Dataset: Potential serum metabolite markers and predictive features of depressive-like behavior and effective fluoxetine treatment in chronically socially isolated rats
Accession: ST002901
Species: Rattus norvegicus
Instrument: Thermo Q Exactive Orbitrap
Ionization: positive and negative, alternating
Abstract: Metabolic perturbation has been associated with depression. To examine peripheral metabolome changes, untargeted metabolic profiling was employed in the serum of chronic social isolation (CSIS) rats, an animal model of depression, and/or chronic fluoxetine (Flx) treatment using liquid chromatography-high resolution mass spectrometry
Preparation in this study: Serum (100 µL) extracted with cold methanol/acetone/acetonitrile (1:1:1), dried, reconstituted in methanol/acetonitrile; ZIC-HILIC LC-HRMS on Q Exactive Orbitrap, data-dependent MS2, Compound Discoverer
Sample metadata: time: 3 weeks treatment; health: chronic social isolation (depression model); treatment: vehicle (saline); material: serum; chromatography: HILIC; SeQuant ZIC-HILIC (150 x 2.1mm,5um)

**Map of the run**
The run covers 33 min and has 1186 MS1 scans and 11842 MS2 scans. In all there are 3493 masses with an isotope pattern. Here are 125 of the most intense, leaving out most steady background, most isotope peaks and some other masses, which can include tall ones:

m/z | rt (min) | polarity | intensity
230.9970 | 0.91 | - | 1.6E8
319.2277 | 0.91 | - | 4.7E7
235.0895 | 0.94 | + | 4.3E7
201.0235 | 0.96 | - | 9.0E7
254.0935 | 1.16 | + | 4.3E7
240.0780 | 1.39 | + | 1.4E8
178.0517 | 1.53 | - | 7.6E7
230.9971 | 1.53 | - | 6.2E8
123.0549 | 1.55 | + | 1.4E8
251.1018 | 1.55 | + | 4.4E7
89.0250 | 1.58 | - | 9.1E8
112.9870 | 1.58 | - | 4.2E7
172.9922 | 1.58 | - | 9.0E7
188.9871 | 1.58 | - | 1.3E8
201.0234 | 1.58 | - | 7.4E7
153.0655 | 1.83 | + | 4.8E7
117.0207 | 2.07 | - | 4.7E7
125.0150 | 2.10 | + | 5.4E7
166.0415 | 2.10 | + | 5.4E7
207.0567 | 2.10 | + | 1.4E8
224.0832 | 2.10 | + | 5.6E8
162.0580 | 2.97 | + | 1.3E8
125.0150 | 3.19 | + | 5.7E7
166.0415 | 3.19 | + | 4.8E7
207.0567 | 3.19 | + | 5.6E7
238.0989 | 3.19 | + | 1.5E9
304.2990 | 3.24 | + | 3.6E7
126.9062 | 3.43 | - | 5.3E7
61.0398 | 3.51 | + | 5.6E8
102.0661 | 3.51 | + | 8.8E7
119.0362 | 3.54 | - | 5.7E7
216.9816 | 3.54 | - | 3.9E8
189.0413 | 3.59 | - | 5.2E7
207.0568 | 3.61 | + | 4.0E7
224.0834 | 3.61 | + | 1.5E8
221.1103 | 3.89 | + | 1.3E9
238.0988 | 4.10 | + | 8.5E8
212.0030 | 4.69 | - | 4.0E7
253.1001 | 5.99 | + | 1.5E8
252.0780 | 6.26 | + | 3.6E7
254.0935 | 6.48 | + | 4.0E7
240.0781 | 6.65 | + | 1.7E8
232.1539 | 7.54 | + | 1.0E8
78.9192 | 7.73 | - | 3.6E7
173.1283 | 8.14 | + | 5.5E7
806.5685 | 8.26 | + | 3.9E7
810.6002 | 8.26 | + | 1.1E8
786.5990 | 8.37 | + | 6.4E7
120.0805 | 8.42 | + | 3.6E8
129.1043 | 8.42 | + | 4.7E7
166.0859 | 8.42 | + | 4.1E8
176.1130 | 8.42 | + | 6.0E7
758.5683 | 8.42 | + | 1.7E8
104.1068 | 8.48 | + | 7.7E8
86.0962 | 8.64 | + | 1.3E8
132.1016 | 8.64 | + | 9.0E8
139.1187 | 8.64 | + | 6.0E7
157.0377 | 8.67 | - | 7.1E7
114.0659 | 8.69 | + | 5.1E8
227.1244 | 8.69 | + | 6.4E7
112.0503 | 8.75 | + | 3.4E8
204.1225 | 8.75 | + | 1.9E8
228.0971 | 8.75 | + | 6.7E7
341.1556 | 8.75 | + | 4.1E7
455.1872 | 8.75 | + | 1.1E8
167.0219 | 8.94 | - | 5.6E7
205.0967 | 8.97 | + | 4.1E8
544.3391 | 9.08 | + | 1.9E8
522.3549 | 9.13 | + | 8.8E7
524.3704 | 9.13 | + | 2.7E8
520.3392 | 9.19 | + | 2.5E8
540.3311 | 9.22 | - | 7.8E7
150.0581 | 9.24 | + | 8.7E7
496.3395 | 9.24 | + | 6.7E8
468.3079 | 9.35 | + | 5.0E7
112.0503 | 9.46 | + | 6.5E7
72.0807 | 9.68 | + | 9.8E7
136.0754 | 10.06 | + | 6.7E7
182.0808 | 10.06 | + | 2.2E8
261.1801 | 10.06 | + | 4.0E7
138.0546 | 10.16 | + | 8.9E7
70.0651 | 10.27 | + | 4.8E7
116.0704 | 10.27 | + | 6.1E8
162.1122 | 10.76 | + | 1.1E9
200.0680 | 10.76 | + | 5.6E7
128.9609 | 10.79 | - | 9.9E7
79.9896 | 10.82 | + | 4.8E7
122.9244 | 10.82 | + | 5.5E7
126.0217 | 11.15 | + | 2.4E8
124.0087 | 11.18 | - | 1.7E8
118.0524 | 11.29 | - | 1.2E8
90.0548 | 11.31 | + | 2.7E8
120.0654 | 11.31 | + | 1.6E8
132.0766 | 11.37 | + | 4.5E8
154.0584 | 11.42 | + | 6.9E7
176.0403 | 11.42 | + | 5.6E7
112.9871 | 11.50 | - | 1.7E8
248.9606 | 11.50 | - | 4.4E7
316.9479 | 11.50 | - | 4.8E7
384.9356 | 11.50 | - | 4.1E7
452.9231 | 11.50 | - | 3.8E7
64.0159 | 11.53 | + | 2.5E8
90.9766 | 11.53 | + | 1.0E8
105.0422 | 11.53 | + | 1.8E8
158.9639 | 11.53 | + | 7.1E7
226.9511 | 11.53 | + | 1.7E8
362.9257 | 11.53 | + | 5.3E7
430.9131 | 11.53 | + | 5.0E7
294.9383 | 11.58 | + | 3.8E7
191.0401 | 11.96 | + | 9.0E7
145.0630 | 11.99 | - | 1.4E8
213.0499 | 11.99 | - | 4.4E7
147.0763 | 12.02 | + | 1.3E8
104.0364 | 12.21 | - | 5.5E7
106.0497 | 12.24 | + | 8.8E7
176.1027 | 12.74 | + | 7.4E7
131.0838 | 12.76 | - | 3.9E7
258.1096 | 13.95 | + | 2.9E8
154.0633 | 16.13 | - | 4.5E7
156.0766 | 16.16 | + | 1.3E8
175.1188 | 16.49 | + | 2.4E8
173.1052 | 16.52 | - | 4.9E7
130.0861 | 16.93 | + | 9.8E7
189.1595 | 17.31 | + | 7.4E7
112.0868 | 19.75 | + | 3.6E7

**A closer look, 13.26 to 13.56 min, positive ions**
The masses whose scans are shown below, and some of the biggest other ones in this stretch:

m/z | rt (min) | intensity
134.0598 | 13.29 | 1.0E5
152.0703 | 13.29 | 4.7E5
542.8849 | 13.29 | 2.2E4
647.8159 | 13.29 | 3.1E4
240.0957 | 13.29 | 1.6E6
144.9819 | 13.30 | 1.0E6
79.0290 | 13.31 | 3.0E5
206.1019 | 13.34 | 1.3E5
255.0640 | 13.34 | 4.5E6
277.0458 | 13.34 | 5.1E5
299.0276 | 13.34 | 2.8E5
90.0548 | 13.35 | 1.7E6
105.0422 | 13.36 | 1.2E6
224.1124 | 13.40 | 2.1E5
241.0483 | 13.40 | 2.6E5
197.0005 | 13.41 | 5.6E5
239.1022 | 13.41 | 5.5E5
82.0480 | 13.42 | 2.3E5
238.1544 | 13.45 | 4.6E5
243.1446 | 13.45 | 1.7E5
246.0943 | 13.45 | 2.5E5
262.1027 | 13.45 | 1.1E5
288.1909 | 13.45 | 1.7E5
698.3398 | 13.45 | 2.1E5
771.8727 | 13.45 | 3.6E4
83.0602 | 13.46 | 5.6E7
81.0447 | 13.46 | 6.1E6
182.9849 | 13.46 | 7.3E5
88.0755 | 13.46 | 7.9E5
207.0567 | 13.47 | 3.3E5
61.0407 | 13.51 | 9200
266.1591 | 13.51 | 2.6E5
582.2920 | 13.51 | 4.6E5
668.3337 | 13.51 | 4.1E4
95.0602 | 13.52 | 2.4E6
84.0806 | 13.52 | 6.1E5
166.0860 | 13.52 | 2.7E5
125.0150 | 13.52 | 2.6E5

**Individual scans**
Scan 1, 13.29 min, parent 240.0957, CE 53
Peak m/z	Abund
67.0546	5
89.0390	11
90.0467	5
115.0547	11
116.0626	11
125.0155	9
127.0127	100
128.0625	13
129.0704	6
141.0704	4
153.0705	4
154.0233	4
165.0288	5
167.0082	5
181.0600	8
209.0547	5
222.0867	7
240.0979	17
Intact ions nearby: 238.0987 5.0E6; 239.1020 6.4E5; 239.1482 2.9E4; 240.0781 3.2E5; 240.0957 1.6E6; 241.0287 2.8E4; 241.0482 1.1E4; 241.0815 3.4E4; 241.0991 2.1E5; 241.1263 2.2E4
Composition C13H17ClNO+; not identified further. The selected precursor is its M+2 isotope peak.

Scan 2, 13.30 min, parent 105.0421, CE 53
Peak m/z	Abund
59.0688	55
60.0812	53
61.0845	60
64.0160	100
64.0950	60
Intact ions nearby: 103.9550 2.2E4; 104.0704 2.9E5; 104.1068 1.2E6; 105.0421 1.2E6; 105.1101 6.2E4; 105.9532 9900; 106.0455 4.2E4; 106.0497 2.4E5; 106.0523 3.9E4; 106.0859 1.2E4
Best ion formula, uncertain: C4H6N2Na+.

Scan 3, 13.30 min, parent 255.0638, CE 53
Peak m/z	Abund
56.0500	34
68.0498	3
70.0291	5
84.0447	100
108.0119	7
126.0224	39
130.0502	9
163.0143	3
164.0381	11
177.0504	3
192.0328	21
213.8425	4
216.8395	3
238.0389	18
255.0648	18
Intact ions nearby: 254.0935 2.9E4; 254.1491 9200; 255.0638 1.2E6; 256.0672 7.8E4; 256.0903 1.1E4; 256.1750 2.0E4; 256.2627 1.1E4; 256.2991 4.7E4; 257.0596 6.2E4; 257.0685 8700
Likely Glutaurine, NC(CCC(=O)NCCS(=O)(=O)O)C(=O)O (C7H14N2O6S, [M+H]+). (p = 0.77).
Assigned peaks:
  255.0648 C7H15N2O6S+ precursor
  238.0389 C7H12NO6S+
  192.0328 C6H10NO4S+
  164.0381 C5H10NO3S+
  130.0502 C5H8NO3+ from *C(=O)CCC(N)C(=O)O
  126.0224 C2H8NO3S+
  108.0119 C2H6NO2S+
  84.0447 C4H6NO+
  70.0291 C3H4NO+
  56.0500 C3H6N+
Candidates for C7H14N2O6S [M+H]+, with the chance of each:
  Glutaurine, NC(CCC(=O)NCCS(=O)(=O)O)C(=O)O 0.77
  5-amino-5-oxo-2-(2-sulfoethylamino)pentanoic acid, NC(=O)CCC(NCCS(=O)(=O)O)C(=O)O 0.05
  not listed 0.18

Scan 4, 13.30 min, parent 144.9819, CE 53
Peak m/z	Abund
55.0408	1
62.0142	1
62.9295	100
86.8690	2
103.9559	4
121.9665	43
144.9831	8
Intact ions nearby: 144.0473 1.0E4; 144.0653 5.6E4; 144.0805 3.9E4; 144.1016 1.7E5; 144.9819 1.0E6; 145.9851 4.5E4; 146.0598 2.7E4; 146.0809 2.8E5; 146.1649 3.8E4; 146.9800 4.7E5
Likely inorganic or metal-containing ion. (p = 0.80)

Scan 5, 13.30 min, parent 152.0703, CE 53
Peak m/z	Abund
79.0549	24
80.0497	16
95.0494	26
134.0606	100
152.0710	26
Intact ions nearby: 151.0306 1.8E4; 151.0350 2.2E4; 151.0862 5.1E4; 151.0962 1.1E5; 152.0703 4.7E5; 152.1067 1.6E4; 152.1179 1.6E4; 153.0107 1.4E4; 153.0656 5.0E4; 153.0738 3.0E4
Composition C8H10NO2+; not identified further. (p = 1.00).
Assigned peaks:
  152.0710 C8H10NO2+ precursor
  134.0606 C8H8NO+
  95.0494 C6H7O+
  80.0497 C5H6N+
  79.0549 C6H7+

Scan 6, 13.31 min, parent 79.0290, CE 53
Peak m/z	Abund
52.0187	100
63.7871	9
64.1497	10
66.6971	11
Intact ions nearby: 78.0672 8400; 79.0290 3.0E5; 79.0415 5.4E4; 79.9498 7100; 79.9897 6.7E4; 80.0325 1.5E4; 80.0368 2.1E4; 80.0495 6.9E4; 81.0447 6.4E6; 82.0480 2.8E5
C4H3N2+; most likely C4H2N2 as [M+H]+. No structure assigned. A better scan would help confirm this. (p = 0.79).
Assigned peaks:
  52.0187 C3H2N+
Candidates for C4H2N2 [M+H]+, with the chance of each:
  fumaronitrile, N#CC=CC#N 0.10
  not listed 0.90

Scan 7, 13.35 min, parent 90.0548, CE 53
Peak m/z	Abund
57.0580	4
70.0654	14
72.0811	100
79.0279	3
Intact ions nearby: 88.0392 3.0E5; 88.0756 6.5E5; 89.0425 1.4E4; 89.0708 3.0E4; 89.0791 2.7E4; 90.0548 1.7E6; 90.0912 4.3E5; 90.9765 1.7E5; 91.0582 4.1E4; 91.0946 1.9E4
Best ion formula, uncertain: C3H8NO2+. Much of the strong signal is not assigned to this ion.

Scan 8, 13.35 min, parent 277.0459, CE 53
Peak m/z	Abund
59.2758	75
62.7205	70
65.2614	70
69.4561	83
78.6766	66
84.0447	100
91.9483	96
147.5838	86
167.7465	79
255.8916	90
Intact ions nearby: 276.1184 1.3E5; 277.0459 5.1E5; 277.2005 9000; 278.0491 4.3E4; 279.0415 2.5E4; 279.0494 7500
Appears at about the same time as scan 3, and together they fit one molecule, C7H14N2O6S, as [M+H]+ there and [M+Na]+ here. The ion is then C7H14N2NaO6S+.

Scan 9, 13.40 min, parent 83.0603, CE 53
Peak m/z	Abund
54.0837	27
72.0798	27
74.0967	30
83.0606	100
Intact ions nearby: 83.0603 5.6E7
Best ion formula, uncertain: C4H7N2+.

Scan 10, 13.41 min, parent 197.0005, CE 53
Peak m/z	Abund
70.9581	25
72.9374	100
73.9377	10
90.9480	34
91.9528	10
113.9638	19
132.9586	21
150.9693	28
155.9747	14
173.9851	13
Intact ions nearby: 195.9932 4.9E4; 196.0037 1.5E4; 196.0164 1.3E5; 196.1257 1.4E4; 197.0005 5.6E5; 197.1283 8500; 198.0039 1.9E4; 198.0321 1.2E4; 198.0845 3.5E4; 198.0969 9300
Likely inorganic or metal-containing ion. (p = 0.80)

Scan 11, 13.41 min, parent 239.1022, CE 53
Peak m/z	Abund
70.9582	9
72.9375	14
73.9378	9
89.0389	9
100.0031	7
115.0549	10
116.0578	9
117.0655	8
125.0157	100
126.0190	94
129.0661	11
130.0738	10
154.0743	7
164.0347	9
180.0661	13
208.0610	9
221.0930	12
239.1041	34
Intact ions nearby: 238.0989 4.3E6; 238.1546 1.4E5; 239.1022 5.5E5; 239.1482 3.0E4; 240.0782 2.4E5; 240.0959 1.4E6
Composition C13H17ClNO+; not identified further. The selected precursor is its M+1 isotope peak.

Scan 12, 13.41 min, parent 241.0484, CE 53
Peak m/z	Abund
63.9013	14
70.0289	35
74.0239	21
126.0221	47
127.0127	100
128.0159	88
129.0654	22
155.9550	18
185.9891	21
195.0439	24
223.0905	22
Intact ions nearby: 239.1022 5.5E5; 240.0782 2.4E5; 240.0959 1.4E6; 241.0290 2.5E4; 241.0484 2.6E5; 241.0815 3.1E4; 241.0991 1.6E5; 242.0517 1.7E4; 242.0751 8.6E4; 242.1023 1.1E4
Neutral losses: CH2O2 to 195.0439. No formula scored well. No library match.

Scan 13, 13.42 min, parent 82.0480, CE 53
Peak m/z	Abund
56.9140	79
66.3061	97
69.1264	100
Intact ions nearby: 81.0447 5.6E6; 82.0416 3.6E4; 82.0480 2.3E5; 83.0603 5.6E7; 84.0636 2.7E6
Composition C4H5N2+; not identified further. The selected precursor is its M+1 isotope peak.

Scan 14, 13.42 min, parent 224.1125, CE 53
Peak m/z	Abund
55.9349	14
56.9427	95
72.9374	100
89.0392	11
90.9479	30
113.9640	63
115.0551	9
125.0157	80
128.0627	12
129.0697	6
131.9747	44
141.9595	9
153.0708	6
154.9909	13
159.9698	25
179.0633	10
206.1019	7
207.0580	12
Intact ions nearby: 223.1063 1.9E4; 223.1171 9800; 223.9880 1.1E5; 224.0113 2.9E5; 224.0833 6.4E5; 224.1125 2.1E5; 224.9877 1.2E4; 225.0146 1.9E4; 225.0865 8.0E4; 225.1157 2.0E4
Best ion formula, uncertain: C8H18NO6+. Another ion of the same compound would help confirm this. Much of the strong signal is not assigned to this ion. The spectrum may be mixed.

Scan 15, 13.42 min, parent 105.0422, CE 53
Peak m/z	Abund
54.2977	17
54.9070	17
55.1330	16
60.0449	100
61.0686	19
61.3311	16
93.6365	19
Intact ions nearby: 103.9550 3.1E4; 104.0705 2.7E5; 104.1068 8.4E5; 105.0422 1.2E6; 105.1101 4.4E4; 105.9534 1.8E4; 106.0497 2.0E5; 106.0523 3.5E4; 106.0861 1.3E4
Best ion formula, uncertain: C4H6N2Na+. Another ion of the same compound would help confirm this. Much of the strong signal is not assigned to this ion.

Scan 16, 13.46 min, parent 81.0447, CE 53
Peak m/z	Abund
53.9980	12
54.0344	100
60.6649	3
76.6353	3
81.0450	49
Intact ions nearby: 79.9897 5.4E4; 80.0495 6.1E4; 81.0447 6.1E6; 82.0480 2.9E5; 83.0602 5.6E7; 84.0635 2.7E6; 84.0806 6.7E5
C4H5N2+; most likely C4H4N2 as [M+H]+. No structure assigned. (p = 0.88).
Assigned peaks:
  81.0450 C4H5N2+ precursor
  54.0344 C3H4N+
Candidates for C4H4N2 [M+H]+, with the chance of each:
  Pyrimidine, c1cncnc1 0.29
  Pyridazine, c1ccnnc1 0.07
  Pyrazine, c1cnccn1 0.07
  not listed 0.57

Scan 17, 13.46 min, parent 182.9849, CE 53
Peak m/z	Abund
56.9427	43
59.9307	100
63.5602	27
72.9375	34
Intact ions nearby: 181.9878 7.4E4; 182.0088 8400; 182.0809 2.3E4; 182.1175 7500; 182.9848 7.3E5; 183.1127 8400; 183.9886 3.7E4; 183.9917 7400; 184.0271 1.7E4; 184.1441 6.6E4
Likely inorganic or metal-containing ion. A better scan would help confirm this. (p = 0.78)

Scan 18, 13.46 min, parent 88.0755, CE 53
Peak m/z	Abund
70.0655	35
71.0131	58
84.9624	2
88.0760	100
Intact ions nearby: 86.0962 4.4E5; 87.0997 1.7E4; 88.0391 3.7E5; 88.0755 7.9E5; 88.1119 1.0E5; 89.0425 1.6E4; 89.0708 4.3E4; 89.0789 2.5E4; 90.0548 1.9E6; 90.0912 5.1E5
C4H10NO+; most likely C4H9NO as [M+H]+. No structure assigned.

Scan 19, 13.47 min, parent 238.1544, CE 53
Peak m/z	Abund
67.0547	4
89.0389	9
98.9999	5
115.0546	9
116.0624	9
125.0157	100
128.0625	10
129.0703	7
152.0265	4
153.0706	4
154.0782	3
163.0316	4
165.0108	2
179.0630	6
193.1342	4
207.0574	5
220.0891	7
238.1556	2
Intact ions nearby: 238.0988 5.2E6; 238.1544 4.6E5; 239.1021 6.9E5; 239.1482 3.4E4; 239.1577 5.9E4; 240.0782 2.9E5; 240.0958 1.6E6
No formula scored well. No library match. The spectrum may be mixed.

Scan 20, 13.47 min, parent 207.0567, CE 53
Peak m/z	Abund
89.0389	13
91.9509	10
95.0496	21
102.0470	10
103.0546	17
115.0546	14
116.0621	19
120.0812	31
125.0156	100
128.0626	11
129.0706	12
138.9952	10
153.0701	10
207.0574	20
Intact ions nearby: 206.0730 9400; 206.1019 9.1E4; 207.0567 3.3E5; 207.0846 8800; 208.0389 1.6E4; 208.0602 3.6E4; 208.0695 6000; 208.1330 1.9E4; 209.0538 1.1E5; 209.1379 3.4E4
No formula scored well. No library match.

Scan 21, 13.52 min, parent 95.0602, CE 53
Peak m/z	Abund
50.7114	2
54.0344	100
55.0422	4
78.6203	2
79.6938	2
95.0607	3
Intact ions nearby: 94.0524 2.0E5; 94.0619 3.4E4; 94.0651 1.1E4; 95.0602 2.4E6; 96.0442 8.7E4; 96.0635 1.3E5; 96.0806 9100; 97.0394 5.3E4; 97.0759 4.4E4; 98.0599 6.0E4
Composition C5H7N2+; not identified further. (p = 1.00).
Assigned peaks:
  95.0607 C5H7N2+ precursor
  54.0344 C3H4N+

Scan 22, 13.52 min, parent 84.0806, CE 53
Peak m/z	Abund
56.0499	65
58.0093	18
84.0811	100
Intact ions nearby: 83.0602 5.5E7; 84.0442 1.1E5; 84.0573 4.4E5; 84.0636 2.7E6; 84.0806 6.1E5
C5H10N+; most likely C5H9N as [M+H]+. No structure assigned. A better scan would help confirm this. (p = 0.75) The spectrum may be mixed.
Assigned peaks:
  84.0811 C5H10N+ precursor
  56.0499 C3H6N+
Candidates for C5H9N [M+H]+, with the chance of each:
  Pentanenitrile, CCCCC#N 0.29
  2-Methylbutyronitrile, CCC(C)C#N 0.05
  1-methyl-1-azaspiro[2.2]pentane, CN1CC12CC2 0.03
  not listed 0.63

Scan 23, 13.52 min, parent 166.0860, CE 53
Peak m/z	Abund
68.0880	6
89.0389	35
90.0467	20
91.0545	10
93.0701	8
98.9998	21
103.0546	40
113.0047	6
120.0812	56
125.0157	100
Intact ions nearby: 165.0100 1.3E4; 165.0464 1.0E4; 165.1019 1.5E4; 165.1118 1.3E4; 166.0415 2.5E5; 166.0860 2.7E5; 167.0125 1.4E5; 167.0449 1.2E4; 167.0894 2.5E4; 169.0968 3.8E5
Composition C9H12NO2+; not identified further. (p = 1.00).
Assigned peaks:
  120.0812 C8H10N+
  103.0546 C8H7+
  93.0701 C7H9+
  91.0545 C7H7+
  90.0467 C7H6+•
  89.0389 C7H5+

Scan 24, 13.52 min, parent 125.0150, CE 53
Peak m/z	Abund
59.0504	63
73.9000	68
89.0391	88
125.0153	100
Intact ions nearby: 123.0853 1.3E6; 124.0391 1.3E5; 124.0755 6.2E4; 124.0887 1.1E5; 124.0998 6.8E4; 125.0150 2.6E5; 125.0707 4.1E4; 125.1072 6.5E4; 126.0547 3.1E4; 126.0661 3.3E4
Best ion formula, uncertain: C7H6Cl+. A better scan would help confirm this.

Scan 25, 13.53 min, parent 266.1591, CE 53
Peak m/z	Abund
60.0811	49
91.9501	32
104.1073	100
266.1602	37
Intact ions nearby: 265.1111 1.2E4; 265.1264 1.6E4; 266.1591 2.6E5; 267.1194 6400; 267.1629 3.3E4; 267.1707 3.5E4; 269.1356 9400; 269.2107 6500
[M]+ of C11H24NO6; a weak lead is C[N+](C)(C)CCOC1OC(CO)C(O)C(O)C1O or something close to it. (p = 0.51). Class: Organooxygen compounds.
Assigned peaks:
  266.1602 C11H24NO6+ precursor
  104.1073 C5H14NO+
  60.0811 C3H10N+
Candidates for C11H24NO6 [M]+, with the chance of each:
  C[N+](C)(C)CCOC1OC(CO)C(O)C(O)C1O 0.45
  C[N+](C)(C)CCOCC1OC(O)C(O)C(O)C1O 0.05
  not listed 0.50

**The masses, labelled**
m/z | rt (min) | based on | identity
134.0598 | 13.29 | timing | probably an in-source fragment of the molecule that gives 152.0703 (C8H10NO2+)
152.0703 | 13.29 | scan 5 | C8H10NO2+
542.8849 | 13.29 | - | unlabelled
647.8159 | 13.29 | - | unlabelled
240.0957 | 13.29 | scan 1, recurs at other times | perhaps an isotope peak of C13H17ClNO+ (perhaps background, or a peak's tail)
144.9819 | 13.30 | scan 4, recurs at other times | probably an inorganic or metal-containing ion (perhaps background, or a peak's tail)
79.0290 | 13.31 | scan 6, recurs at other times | probably C4H2N2 [M+H]+ (perhaps background, or a peak's tail)
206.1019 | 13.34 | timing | probably [M+H-H2O]+ of the molecule that gives 224.1124 (tentatively C8H17NO6)
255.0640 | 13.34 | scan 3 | likely Glutaurine, C7H14N2O6S [M+H]+
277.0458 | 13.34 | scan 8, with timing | probably [M+Na]+ of the molecule that gives 255.0640 (likely Glutaurine)
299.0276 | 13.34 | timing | probably [M+2Na-H]+ of the molecule that gives 255.0640 (likely Glutaurine)
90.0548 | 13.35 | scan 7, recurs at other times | tentatively C3H8NO2+ (the spectrum may be mixed) (perhaps background, or a peak's tail)
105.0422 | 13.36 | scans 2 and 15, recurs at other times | tentatively C4H6N2Na+ (perhaps background, or a peak's tail)
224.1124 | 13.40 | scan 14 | tentatively C8H18NO6+ (the spectrum may be mixed), which with 246.0943 and 206.1019 fits [M+H]+ of C8H17NO6
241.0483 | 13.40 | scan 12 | unlabelled
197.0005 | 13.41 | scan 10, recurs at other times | probably an inorganic or metal-containing ion (perhaps background, or a peak's tail)
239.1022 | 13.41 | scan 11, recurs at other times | perhaps an isotope peak of C13H17ClNO+ (perhaps background, or a peak's tail)
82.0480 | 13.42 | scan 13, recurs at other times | perhaps an isotope peak of C4H5N2+ (perhaps background, or a peak's tail)
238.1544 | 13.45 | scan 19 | unlabelled
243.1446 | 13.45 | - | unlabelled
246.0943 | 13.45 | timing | probably [M+Na]+ of the molecule that gives 224.1124 (tentatively C8H17NO6)
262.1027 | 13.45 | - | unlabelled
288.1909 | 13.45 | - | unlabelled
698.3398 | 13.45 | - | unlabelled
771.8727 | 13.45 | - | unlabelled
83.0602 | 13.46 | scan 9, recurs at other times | tentatively C4H7N2+ (perhaps background, or a peak's tail)
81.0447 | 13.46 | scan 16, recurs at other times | probably C4H4N2 [M+H]+ (perhaps background, or a peak's tail)
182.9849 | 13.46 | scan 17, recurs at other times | probably an inorganic or metal-containing ion (perhaps background, or a peak's tail)
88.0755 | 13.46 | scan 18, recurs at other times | probably C4H9NO [M+H]+ (perhaps background, or a peak's tail)
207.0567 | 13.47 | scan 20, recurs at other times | unlabelled (perhaps background, or a peak's tail)
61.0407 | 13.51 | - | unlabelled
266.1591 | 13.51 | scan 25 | tentatively C[N+](C)(C)CCOC1OC(CO)C(O)C(O)C1O or an isomer, C11H24NO6 [M]+
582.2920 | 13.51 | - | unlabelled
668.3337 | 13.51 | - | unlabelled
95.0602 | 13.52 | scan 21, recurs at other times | C5H7N2+ (perhaps background, or a peak's tail)
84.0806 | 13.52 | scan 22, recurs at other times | probably C5H9N [M+H]+ (the spectrum may be mixed) (perhaps background, or a peak's tail)
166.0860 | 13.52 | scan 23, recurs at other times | C9H12NO2+ (perhaps background, or a peak's tail)
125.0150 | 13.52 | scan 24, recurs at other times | tentatively C7H6Cl+ (perhaps background, or a peak's tail)

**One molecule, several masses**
- At 13.34 min, 3 masses probably come from one molecule, likely Glutaurine (C7H14N2O6S): 255.0640 [M+H]+, 277.0458 [M+Na]+ and 299.0276 [M+2Na-H]+.
- At 13.40 min, 3 masses probably come from one molecule, C8H17NO6: 224.1124 [M+H]+, 246.0943 [M+Na]+ and 206.1019 [M+H-H2O]+.